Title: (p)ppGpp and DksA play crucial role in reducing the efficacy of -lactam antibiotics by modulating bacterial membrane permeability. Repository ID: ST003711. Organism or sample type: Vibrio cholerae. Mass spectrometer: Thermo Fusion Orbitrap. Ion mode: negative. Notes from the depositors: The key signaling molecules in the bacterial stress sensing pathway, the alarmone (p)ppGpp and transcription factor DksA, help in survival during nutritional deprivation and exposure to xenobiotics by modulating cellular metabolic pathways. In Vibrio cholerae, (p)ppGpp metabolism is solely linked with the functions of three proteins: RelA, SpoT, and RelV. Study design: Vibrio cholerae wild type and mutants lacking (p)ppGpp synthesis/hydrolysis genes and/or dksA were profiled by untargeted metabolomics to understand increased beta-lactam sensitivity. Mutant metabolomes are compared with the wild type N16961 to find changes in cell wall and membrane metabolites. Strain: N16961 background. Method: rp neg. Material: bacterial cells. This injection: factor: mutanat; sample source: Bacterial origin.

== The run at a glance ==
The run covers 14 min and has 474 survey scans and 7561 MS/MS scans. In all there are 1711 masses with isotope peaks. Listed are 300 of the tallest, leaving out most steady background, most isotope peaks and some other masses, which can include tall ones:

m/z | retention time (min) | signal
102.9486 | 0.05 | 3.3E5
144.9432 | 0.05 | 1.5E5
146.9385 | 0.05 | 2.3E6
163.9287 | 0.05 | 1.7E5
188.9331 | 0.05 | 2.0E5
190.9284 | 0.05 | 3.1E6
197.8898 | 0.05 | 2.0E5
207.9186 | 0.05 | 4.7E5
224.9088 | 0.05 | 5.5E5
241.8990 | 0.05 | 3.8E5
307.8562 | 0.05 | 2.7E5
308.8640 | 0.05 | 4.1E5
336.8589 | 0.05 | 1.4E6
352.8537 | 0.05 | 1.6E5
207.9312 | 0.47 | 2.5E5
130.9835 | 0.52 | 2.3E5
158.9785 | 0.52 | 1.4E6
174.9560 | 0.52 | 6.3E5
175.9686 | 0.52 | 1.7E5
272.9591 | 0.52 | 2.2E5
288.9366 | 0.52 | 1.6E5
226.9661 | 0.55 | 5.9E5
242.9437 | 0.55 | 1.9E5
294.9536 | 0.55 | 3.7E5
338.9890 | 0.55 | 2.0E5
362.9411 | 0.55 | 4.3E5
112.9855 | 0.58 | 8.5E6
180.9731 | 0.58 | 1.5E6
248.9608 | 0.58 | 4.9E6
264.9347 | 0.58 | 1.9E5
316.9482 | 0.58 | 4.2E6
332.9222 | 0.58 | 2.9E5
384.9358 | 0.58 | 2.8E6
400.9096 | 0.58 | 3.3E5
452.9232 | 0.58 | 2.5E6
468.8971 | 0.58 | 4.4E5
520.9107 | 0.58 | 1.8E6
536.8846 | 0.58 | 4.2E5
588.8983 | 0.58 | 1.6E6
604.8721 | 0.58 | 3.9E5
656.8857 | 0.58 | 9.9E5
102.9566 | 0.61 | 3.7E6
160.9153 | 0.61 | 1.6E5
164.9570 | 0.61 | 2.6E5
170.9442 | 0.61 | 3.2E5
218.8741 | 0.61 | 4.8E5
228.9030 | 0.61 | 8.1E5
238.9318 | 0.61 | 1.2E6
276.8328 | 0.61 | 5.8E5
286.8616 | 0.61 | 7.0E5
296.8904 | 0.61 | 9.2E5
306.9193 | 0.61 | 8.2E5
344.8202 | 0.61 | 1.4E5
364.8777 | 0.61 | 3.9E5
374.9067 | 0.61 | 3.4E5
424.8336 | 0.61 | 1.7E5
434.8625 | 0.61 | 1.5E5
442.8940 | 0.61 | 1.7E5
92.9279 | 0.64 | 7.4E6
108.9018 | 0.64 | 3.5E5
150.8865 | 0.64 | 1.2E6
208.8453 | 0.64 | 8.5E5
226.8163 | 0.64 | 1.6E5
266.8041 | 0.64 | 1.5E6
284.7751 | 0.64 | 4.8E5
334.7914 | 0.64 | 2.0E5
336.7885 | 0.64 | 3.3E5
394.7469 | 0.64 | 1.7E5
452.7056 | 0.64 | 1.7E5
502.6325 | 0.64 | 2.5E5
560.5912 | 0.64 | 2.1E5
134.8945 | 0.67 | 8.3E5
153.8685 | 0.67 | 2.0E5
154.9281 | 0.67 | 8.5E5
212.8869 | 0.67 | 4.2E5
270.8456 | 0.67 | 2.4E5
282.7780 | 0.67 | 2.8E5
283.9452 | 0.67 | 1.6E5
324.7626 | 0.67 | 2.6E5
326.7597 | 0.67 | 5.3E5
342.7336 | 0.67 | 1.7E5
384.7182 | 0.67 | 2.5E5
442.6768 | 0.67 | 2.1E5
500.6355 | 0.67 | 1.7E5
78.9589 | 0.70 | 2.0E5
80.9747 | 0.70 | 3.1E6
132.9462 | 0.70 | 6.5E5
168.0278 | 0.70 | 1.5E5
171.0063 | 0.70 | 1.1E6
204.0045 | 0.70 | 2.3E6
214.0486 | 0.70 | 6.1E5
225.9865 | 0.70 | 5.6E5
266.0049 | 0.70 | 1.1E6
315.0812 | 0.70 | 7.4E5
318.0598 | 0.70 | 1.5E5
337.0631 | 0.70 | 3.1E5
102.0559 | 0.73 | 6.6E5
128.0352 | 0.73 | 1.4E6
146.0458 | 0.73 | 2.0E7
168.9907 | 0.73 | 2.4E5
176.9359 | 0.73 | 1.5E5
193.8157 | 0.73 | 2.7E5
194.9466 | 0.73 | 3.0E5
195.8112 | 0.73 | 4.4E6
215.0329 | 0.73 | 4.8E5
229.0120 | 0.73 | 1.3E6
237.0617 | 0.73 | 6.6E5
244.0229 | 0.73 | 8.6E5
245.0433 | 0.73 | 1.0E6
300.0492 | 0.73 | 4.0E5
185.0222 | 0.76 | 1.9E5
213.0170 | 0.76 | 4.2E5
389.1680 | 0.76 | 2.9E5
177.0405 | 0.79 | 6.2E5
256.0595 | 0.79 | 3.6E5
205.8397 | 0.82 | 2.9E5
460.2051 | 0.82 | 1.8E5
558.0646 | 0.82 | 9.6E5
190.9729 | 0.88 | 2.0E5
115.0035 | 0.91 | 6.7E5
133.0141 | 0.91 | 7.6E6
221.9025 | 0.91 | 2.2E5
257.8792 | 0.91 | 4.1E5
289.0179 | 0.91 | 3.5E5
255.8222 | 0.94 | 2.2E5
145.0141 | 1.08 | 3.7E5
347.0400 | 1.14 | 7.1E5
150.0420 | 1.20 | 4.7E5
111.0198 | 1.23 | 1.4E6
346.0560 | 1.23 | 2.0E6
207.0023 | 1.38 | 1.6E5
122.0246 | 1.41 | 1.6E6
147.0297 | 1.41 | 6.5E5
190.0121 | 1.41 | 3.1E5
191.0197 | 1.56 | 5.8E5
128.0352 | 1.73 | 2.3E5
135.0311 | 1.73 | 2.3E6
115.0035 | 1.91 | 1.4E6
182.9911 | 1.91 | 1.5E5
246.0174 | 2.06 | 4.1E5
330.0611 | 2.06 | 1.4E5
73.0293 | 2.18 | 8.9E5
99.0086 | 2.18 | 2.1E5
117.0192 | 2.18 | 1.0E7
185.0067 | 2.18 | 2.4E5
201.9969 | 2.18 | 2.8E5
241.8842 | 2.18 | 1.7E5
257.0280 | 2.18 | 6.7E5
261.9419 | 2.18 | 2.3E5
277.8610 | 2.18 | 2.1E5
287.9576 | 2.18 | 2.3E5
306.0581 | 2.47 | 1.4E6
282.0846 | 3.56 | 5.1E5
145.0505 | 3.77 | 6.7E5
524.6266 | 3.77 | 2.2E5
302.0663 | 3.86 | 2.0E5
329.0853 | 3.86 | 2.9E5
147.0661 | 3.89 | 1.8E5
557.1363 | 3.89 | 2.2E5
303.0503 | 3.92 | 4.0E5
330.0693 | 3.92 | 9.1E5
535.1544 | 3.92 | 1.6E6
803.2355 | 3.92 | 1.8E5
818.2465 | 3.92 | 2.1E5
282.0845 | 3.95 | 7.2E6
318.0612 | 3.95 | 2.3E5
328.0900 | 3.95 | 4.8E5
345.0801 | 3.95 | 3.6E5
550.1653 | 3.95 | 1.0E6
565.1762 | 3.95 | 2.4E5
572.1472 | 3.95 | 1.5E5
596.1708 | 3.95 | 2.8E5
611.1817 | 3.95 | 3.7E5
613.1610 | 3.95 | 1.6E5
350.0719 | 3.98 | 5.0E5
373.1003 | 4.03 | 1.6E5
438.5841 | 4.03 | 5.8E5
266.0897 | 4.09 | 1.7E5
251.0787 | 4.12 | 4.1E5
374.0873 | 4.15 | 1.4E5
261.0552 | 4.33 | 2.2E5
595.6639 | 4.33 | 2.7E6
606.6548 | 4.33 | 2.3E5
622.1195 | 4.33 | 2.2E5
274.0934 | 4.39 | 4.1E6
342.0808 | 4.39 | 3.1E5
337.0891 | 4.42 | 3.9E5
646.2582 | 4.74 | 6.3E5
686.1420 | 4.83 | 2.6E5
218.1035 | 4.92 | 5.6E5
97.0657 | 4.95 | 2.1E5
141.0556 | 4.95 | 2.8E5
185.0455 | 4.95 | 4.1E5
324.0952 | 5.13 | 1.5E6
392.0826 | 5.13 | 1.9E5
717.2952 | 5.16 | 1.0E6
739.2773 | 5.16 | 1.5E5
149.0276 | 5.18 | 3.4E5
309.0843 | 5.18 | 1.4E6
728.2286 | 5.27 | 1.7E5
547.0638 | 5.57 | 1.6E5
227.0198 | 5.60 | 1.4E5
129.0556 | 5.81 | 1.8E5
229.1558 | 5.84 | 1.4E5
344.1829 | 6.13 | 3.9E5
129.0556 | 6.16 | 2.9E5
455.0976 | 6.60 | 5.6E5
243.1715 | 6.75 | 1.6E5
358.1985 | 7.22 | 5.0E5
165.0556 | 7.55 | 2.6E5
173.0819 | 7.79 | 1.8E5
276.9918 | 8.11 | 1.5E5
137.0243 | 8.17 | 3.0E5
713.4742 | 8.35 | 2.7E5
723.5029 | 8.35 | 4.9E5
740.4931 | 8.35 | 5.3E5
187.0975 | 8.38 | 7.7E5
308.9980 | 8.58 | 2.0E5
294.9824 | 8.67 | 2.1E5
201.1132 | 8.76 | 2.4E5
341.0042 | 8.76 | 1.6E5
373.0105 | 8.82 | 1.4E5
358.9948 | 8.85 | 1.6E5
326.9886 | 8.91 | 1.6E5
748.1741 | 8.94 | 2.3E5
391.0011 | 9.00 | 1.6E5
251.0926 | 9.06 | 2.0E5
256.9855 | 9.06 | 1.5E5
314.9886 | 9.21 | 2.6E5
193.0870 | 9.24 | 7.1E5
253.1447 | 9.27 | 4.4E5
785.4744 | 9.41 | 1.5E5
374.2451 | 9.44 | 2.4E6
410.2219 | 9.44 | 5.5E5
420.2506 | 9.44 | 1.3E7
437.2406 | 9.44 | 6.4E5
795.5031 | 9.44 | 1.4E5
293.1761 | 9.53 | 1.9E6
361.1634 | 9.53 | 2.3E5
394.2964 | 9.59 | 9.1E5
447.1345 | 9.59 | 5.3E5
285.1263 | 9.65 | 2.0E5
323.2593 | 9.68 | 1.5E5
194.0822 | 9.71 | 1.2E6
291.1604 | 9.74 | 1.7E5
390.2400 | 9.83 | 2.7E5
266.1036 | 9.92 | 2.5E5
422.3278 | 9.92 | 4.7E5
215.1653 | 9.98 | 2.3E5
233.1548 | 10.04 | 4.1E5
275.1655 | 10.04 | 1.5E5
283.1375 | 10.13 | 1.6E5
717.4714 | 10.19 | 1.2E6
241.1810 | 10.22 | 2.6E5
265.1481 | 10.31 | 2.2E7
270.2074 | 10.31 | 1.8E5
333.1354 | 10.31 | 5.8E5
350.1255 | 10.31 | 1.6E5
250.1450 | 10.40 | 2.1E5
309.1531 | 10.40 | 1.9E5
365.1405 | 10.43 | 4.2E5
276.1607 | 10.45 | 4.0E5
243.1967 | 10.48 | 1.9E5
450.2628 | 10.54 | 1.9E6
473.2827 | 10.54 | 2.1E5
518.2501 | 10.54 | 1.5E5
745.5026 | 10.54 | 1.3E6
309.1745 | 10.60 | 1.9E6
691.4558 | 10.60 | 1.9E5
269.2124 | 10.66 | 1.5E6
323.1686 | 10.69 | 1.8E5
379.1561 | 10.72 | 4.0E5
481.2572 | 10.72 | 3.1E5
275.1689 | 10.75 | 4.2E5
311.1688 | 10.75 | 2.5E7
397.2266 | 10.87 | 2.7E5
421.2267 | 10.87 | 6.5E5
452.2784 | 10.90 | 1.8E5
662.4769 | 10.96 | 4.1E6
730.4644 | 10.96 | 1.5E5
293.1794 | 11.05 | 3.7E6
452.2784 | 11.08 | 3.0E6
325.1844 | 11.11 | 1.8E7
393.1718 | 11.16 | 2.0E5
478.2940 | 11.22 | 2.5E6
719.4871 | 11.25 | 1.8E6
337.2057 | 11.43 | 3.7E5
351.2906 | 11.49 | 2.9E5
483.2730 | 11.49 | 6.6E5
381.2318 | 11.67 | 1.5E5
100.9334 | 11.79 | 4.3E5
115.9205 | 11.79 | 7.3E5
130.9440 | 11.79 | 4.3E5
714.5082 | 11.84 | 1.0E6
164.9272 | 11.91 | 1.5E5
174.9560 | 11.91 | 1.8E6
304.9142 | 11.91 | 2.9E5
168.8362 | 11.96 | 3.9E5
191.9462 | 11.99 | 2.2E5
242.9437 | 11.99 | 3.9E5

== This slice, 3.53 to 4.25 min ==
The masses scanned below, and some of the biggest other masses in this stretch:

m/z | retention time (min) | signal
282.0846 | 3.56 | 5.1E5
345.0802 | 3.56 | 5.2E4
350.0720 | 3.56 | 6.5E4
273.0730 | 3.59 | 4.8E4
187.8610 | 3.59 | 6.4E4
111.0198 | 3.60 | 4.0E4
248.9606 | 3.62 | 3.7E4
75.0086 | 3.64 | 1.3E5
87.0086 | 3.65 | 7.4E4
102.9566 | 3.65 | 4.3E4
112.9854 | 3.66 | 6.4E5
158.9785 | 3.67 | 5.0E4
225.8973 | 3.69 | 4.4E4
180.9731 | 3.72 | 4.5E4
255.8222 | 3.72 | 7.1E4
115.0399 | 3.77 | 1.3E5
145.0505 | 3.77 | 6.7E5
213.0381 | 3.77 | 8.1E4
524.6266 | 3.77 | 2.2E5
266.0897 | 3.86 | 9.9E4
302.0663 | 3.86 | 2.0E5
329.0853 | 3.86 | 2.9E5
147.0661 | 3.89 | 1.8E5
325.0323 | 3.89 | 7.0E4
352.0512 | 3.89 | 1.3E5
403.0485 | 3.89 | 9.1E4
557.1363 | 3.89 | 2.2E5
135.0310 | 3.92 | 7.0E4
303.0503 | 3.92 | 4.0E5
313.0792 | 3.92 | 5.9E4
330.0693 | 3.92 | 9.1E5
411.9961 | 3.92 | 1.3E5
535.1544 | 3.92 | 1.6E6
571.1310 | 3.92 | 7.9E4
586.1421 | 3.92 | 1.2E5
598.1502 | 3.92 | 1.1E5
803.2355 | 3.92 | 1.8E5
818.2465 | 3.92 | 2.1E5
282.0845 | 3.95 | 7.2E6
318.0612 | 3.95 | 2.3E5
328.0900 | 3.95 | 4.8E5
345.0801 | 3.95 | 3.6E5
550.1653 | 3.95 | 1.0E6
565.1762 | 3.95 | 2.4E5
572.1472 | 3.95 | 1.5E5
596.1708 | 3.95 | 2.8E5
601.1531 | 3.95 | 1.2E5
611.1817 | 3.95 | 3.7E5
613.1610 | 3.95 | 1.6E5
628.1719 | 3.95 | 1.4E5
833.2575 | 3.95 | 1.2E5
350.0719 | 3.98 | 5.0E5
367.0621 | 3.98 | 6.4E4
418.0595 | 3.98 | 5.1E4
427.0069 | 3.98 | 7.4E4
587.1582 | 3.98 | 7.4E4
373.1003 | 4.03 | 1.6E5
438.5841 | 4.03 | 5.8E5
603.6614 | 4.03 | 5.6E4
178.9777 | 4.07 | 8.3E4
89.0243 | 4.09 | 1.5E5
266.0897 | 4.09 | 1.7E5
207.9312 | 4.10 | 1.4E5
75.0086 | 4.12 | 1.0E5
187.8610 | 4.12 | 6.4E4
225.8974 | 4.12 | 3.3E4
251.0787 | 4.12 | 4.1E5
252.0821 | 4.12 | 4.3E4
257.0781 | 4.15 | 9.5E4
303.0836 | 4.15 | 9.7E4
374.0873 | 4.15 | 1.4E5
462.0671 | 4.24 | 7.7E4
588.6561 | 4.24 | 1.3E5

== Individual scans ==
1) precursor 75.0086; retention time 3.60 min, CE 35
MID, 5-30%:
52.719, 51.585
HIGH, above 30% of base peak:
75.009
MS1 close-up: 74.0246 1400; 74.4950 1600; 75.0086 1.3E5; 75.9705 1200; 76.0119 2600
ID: Ion formula C2H3O3-; adduct and structure open. A better scan would help confirm this.

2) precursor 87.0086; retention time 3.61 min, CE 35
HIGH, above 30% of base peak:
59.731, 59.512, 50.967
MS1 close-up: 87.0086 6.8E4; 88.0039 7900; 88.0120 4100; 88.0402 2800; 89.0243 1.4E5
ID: Best ion formula, uncertain: C3H3O3-. May be an in-source fragment. Much of the strong signal is not assigned to this ion.

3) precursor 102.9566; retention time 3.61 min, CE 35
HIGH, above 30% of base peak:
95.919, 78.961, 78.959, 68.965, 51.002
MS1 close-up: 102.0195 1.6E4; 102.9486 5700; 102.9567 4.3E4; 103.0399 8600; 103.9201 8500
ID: Likely inorganic or metal-containing ion.

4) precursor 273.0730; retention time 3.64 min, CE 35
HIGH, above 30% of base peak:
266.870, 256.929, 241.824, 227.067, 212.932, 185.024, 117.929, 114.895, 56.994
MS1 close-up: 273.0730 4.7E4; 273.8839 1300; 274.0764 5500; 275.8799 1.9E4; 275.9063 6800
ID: Best ion formula, uncertain: C10H13N2O7-. Much of the strong signal is not assigned to this ion.

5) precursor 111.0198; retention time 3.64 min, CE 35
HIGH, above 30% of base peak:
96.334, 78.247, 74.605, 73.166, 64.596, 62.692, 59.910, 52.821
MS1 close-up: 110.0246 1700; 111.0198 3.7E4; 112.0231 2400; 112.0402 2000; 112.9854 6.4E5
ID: Best ion formula, uncertain: C4H3N2O2-. May be an in-source fragment. Much of the strong signal is not assigned to this ion.

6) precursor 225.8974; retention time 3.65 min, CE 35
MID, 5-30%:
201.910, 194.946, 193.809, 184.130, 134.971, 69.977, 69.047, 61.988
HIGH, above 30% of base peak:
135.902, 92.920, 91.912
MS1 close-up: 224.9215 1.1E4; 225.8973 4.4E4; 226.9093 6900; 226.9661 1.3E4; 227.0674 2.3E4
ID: Likely inorganic or metal-containing ion.

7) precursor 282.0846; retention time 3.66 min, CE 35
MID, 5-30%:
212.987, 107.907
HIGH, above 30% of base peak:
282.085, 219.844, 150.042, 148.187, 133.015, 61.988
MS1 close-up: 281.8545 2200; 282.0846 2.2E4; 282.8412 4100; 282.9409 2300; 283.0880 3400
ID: Ion formula C10H12N5O5-; adduct and structure open.
Annotated peaks: m/z 282.085 C10H12N5O5- precursor | m/z 150.042 C5H4N5O- (C5H8O4 lost)

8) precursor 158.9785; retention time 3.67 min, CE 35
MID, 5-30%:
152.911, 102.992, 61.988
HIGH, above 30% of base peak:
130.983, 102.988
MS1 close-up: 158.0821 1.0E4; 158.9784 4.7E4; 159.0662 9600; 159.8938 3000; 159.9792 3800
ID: Reads as magnesium adduct ion (MgC3H3O6-). A better scan would help confirm this.

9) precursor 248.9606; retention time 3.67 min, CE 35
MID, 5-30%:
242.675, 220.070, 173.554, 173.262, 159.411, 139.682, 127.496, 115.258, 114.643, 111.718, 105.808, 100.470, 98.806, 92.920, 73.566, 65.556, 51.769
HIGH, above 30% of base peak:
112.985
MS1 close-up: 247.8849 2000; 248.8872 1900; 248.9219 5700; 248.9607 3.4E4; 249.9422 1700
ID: Likely inorganic or metal-containing ion. A better scan would help confirm this.

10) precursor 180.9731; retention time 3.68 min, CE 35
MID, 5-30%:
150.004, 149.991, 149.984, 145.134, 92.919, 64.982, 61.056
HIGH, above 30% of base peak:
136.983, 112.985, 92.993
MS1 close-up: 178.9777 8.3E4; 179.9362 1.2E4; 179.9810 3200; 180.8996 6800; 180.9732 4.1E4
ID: Likely Trifluoroacetic acid, O=C(O)C(F)(F)F (C2HF3O2, [M-H+HCOONa]-). This ion alone may not settle the call.
Annotated peaks: m/z 136.983 C2HF3NaO2- (CO2 lost) | m/z 112.985 C2F3O2- (CHNaO2 lost)

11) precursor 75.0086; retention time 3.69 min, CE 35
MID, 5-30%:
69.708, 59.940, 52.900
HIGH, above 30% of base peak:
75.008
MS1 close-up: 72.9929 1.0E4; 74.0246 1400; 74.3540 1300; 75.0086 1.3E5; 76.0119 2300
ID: Ion formula C2H3O3-; adduct and structure open. A better scan would help confirm this.

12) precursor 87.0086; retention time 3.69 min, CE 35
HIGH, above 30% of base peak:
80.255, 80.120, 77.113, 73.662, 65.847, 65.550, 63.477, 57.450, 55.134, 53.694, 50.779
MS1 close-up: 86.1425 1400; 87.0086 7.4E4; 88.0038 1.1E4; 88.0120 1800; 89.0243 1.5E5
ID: Best ion formula, uncertain: C3H3O3-. May be an in-source fragment. Much of the strong signal is not assigned to this ion.

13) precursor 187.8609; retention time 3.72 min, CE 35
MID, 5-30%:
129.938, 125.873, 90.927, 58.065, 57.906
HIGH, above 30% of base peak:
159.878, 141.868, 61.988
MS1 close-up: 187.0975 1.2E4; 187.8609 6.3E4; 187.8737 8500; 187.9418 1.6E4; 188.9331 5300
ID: Likely inorganic or metal-containing ion. A better scan would help confirm this.

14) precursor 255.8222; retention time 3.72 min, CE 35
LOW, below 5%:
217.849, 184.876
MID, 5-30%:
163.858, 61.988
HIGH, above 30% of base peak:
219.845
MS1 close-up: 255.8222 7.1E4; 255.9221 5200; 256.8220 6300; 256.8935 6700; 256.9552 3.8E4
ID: Likely inorganic or metal-containing ion.

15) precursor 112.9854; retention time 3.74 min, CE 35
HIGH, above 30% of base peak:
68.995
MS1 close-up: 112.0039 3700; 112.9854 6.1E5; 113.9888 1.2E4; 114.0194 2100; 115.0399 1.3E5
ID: Likely Trifluoroacetic acid, O=C(O)C(F)(F)F (C2HF3O2, [M-H]-). Likely class: Carboxylic acids and derivatives.
Annotated peaks: m/z 68.995 CF3- (CO2 lost)
Candidates for C2HF3O2 [M-H]-, with the chance of each: Trifluoroacetic acid, O=C(O)C(F)(F)F (81%) | other (19%)

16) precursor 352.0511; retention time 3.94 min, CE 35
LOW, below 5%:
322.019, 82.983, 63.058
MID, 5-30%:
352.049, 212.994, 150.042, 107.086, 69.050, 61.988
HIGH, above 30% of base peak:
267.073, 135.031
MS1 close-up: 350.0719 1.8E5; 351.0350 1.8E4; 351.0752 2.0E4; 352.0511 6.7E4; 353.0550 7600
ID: Unknown.

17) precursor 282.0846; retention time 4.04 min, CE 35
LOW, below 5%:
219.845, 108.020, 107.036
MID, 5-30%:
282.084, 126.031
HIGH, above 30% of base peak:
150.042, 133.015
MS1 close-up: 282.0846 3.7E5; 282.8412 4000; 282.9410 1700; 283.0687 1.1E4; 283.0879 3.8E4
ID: Neutral formula C10H13N5O5 ([M-H]-); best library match Guanosine, SMILES Nc1nc(=O)c2ncn(C3OC(CO)C(O)C3O)c2[nH]1. Belongs to Nucleosides, nucleotides, and analogues / Purine nucleosides.
Annotated peaks: m/z 282.084 C10H12N5O5- precursor | m/z 150.042 C5H4N5O- (C5H8O4 lost) | m/z 126.031 C4H4N3O2- (C6H8N2O3 lost) | m/z 108.020 C4H2N3O- (C6H10N2O4 lost) | m/z 107.036 C4H3N4- (C6H9NO5 lost)

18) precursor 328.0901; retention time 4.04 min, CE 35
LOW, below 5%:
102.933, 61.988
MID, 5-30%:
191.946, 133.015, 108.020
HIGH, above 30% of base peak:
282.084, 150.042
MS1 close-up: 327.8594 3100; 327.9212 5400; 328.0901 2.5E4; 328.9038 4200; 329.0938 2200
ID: Comes out with scan 17, and the two masses fit one molecule, C10H13N5O5, as [M-H]- there and [M+HCOO]- here. The ion is then C11H14N5O7-.
Annotated peaks: m/z 282.084 C10H12N5O5- (CH2O2 lost) | m/z 150.042 C5H4N5O- (C6H10O6 lost) | m/z 108.020 C4H2N3O-

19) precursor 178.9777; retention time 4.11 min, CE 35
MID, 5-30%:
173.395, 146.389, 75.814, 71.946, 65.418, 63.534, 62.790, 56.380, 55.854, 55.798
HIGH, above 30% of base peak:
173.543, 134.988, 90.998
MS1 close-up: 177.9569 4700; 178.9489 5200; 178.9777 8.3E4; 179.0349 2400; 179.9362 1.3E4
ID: Likely inorganic or metal-containing ion. A better scan would help confirm this.

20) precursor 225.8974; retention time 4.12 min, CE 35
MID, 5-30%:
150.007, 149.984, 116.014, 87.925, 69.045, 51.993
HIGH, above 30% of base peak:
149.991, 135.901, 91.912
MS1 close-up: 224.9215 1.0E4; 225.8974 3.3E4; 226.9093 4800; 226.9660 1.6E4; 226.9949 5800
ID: Likely inorganic or metal-containing ion.

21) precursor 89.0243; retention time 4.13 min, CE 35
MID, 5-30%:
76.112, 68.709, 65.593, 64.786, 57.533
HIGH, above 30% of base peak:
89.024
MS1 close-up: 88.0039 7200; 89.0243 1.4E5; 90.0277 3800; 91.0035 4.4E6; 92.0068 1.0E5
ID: Best ion formula, uncertain: C3H5O3-. A better scan would help confirm this.

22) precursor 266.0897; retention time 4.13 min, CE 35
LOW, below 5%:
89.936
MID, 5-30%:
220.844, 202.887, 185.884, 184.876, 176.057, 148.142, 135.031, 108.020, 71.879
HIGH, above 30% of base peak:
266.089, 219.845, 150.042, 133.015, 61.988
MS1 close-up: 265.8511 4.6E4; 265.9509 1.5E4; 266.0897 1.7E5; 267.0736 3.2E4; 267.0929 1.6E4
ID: Ion formula C10H12N5O4-; adduct and structure open. Likely class: Purine nucleosides.
Annotated peaks: m/z 266.089 C10H12N5O4- precursor | m/z 176.057 C7H6N5O- (C3H6O3 lost) | m/z 150.042 C5H4N5O- (C5H8O3 lost) | m/z 135.031 C5H3N4O- (C5H9NO3 lost) | m/z 108.020 C4H2N3O- (C6H10N2O3 lost)

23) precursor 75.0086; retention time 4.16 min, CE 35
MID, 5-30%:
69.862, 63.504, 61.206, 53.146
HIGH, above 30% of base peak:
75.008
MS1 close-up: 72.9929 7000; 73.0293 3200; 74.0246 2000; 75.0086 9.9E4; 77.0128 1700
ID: Ion formula C2H3O3-; adduct and structure open. A better scan would help confirm this.

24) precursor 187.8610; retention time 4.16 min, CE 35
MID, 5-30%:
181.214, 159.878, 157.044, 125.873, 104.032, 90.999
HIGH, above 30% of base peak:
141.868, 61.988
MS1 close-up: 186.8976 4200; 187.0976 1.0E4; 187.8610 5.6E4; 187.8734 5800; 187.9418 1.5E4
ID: Likely inorganic or metal-containing ion. A better scan would help confirm this.

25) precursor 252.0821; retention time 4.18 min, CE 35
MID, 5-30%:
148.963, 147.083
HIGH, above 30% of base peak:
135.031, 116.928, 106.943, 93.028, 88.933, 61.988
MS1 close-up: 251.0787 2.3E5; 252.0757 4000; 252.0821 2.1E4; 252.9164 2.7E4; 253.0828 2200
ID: Ion formula C10H11N4O4-; adduct and structure open. The selected precursor is its M+1 isotope peak.

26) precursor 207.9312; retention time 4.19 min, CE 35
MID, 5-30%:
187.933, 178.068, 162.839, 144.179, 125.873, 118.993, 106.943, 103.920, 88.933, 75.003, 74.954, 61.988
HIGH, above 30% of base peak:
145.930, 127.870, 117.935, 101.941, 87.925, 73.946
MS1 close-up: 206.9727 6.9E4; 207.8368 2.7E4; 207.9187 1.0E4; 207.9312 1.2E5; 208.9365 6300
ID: Likely inorganic or metal-containing ion.

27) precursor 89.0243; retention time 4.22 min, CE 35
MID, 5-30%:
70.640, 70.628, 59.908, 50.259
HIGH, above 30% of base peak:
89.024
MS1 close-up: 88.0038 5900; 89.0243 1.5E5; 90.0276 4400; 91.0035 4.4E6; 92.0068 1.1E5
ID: Ion formula C3H5O3-; adduct and structure open. A better scan would help confirm this.

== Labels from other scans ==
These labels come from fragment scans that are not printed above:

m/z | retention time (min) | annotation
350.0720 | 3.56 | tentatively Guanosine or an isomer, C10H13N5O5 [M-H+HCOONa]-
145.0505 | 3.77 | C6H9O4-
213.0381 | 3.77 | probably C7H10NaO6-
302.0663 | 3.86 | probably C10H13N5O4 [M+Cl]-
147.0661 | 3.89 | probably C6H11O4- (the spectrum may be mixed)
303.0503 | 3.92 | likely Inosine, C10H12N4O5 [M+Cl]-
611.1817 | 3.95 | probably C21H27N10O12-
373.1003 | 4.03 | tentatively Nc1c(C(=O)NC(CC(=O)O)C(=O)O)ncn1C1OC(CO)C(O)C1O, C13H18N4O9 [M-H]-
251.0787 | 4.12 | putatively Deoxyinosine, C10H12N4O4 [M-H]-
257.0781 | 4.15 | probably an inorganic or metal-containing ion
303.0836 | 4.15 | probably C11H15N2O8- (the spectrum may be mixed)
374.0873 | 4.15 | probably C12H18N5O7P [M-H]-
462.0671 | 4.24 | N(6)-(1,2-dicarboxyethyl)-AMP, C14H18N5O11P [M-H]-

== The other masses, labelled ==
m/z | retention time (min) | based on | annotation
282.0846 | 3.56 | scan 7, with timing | probably [M-H]- of the molecule that gives 350.0720 (tentatively Guanosine or an isomer)
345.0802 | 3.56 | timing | probably [M+NO3]- of the molecule that gives 350.0720 (tentatively Guanosine or an isomer)
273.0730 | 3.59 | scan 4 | tentatively C10H13N2O7- (the spectrum may be mixed)
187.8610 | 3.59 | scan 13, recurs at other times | probably an inorganic or metal-containing ion (perhaps background, or a peak's tail)
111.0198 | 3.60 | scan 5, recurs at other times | tentatively C4H3N2O2- (the spectrum may be mixed) (perhaps background, or a peak's tail)
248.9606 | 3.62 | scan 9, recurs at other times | probably an inorganic or metal-containing ion (perhaps background, or a peak's tail)
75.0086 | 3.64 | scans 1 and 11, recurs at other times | probably C2H3O3- (perhaps background, or a peak's tail)
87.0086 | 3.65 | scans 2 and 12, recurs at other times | tentatively C3H3O3- (the spectrum may be mixed) (perhaps background, or a peak's tail)
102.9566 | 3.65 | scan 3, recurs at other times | probably an inorganic or metal-containing ion (perhaps background, or a peak's tail)
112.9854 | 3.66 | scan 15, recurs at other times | likely Trifluoroacetic acid, C2HF3O2 [M-H]-, usually a lab contaminant (perhaps background, or a peak's tail)
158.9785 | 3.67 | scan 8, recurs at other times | probably a magnesium adduct ion (perhaps background, or a peak's tail)
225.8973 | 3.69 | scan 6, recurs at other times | probably an inorganic or metal-containing ion (perhaps background, or a peak's tail)
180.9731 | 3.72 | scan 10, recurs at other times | likely Trifluoroacetic acid, C2HF3O2 [M-H+HCOONa]-, usually a lab contaminant (perhaps background, or a peak's tail)
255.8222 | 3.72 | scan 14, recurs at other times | probably an inorganic or metal-containing ion (perhaps background, or a peak's tail)
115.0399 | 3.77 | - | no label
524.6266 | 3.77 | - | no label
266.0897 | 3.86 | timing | probably [M-H]- of the molecule that gives 302.0663 (C10H13N5O4)
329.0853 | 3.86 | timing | probably [M+NO3]- of the molecule that gives 302.0663 (C10H13N5O4)
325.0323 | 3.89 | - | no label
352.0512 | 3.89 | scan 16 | no label
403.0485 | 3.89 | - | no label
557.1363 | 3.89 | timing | probably [2M+Na-2H]- of the molecule that gives 303.0503 (likely Inosine)
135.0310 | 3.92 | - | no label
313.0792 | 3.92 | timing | probably [M+HCOO]- of the molecule that gives 303.0503 (likely Inosine)
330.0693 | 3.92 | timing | probably [M+NO3]- of the molecule that gives 303.0503 (likely Inosine)
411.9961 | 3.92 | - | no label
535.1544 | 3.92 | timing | probably [2M-H]- of the molecule that gives 303.0503 (likely Inosine)
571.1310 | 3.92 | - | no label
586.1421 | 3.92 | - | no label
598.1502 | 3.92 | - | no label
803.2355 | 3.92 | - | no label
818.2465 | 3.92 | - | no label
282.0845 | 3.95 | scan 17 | putatively Guanosine, C10H13N5O5 [M-H]-
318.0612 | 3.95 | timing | probably [M+Cl]- of the molecule that gives 282.0845 (putatively Guanosine)
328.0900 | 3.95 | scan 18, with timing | probably [M+HCOO]- of the molecule that gives 282.0845 (putatively Guanosine)
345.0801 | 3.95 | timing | probably [M+NO3]- of the molecule that gives 282.0845 (putatively Guanosine)
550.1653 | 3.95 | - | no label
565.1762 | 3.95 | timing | probably [2M-H]- of the molecule that gives 282.0845 (putatively Guanosine)
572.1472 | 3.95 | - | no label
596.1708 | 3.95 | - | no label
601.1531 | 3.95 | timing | probably [M+Cl]- of the molecule that gives 611.1817 (C20H26N10O10)
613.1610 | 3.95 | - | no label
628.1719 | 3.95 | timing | probably [M+NO3]- of the molecule that gives 611.1817 (C20H26N10O10)
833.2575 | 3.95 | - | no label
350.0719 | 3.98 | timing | probably [M-H+HCOONa]- of the molecule that gives 282.0845 (putatively Guanosine)
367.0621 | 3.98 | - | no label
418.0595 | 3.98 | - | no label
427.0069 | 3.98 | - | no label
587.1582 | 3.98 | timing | probably [2M+Na-2H]- of the molecule that gives 282.0845 (putatively Guanosine)
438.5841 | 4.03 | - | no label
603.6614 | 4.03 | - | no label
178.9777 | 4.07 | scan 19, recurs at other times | probably an inorganic or metal-containing ion (perhaps background, or a peak's tail)
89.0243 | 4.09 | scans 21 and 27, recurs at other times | tentatively C3H5O3- (perhaps background, or a peak's tail)
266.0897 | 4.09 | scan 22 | C10H12N5O4-
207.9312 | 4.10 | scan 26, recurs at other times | probably an inorganic or metal-containing ion (perhaps background, or a peak's tail)
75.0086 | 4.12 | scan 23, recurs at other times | probably C2H3O3- (perhaps background, or a peak's tail)
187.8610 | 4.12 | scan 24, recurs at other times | probably an inorganic or metal-containing ion (perhaps background, or a peak's tail)
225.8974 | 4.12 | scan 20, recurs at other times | probably an inorganic or metal-containing ion (perhaps background, or a peak's tail)
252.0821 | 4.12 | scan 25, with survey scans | probably an isotope peak of 251.0787
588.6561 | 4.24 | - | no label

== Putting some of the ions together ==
- At 3.56 min, 3 masses probably come from one molecule, tentatively Guanosine or an isomer (C10H13N5O5): 350.0720 [M-H+HCOONa]-, 282.0846 [M-H]- and 345.0802 [M+NO3]-.
- At 3.86 min, 3 masses probably come from one molecule, C10H13N5O4: 302.0663 [M+Cl]-, 266.0897 [M-H]- and 329.0853 [M+NO3]-.
- At 3.92 min, 5 masses probably come from one molecule, likely Inosine (C10H12N4O5): 303.0503 [M+Cl]-, 313.0792 [M+HCOO]-, 330.0693 [M+NO3]-, 535.1544 [2M-H]- and 557.1363 [2M+Na-2H]-.
- At 3.95 min, 7 masses probably come from one molecule, putatively Guanosine (C10H13N5O5): 282.0845 [M-H]-, 328.0900 [M+HCOO]-, 318.0612 [M+Cl]-, 345.0801 [M+NO3]-, 350.0719 [M-H+HCOONa]-, 565.1762 [2M-H]- and 587.1582 [2M+Na-2H]-.
- At 3.95 min, 3 masses probably come from one molecule, C20H26N10O10: 611.1817 [M+HCOO]-, 601.1531 [M+Cl]- and 628.1719 [M+NO3]-.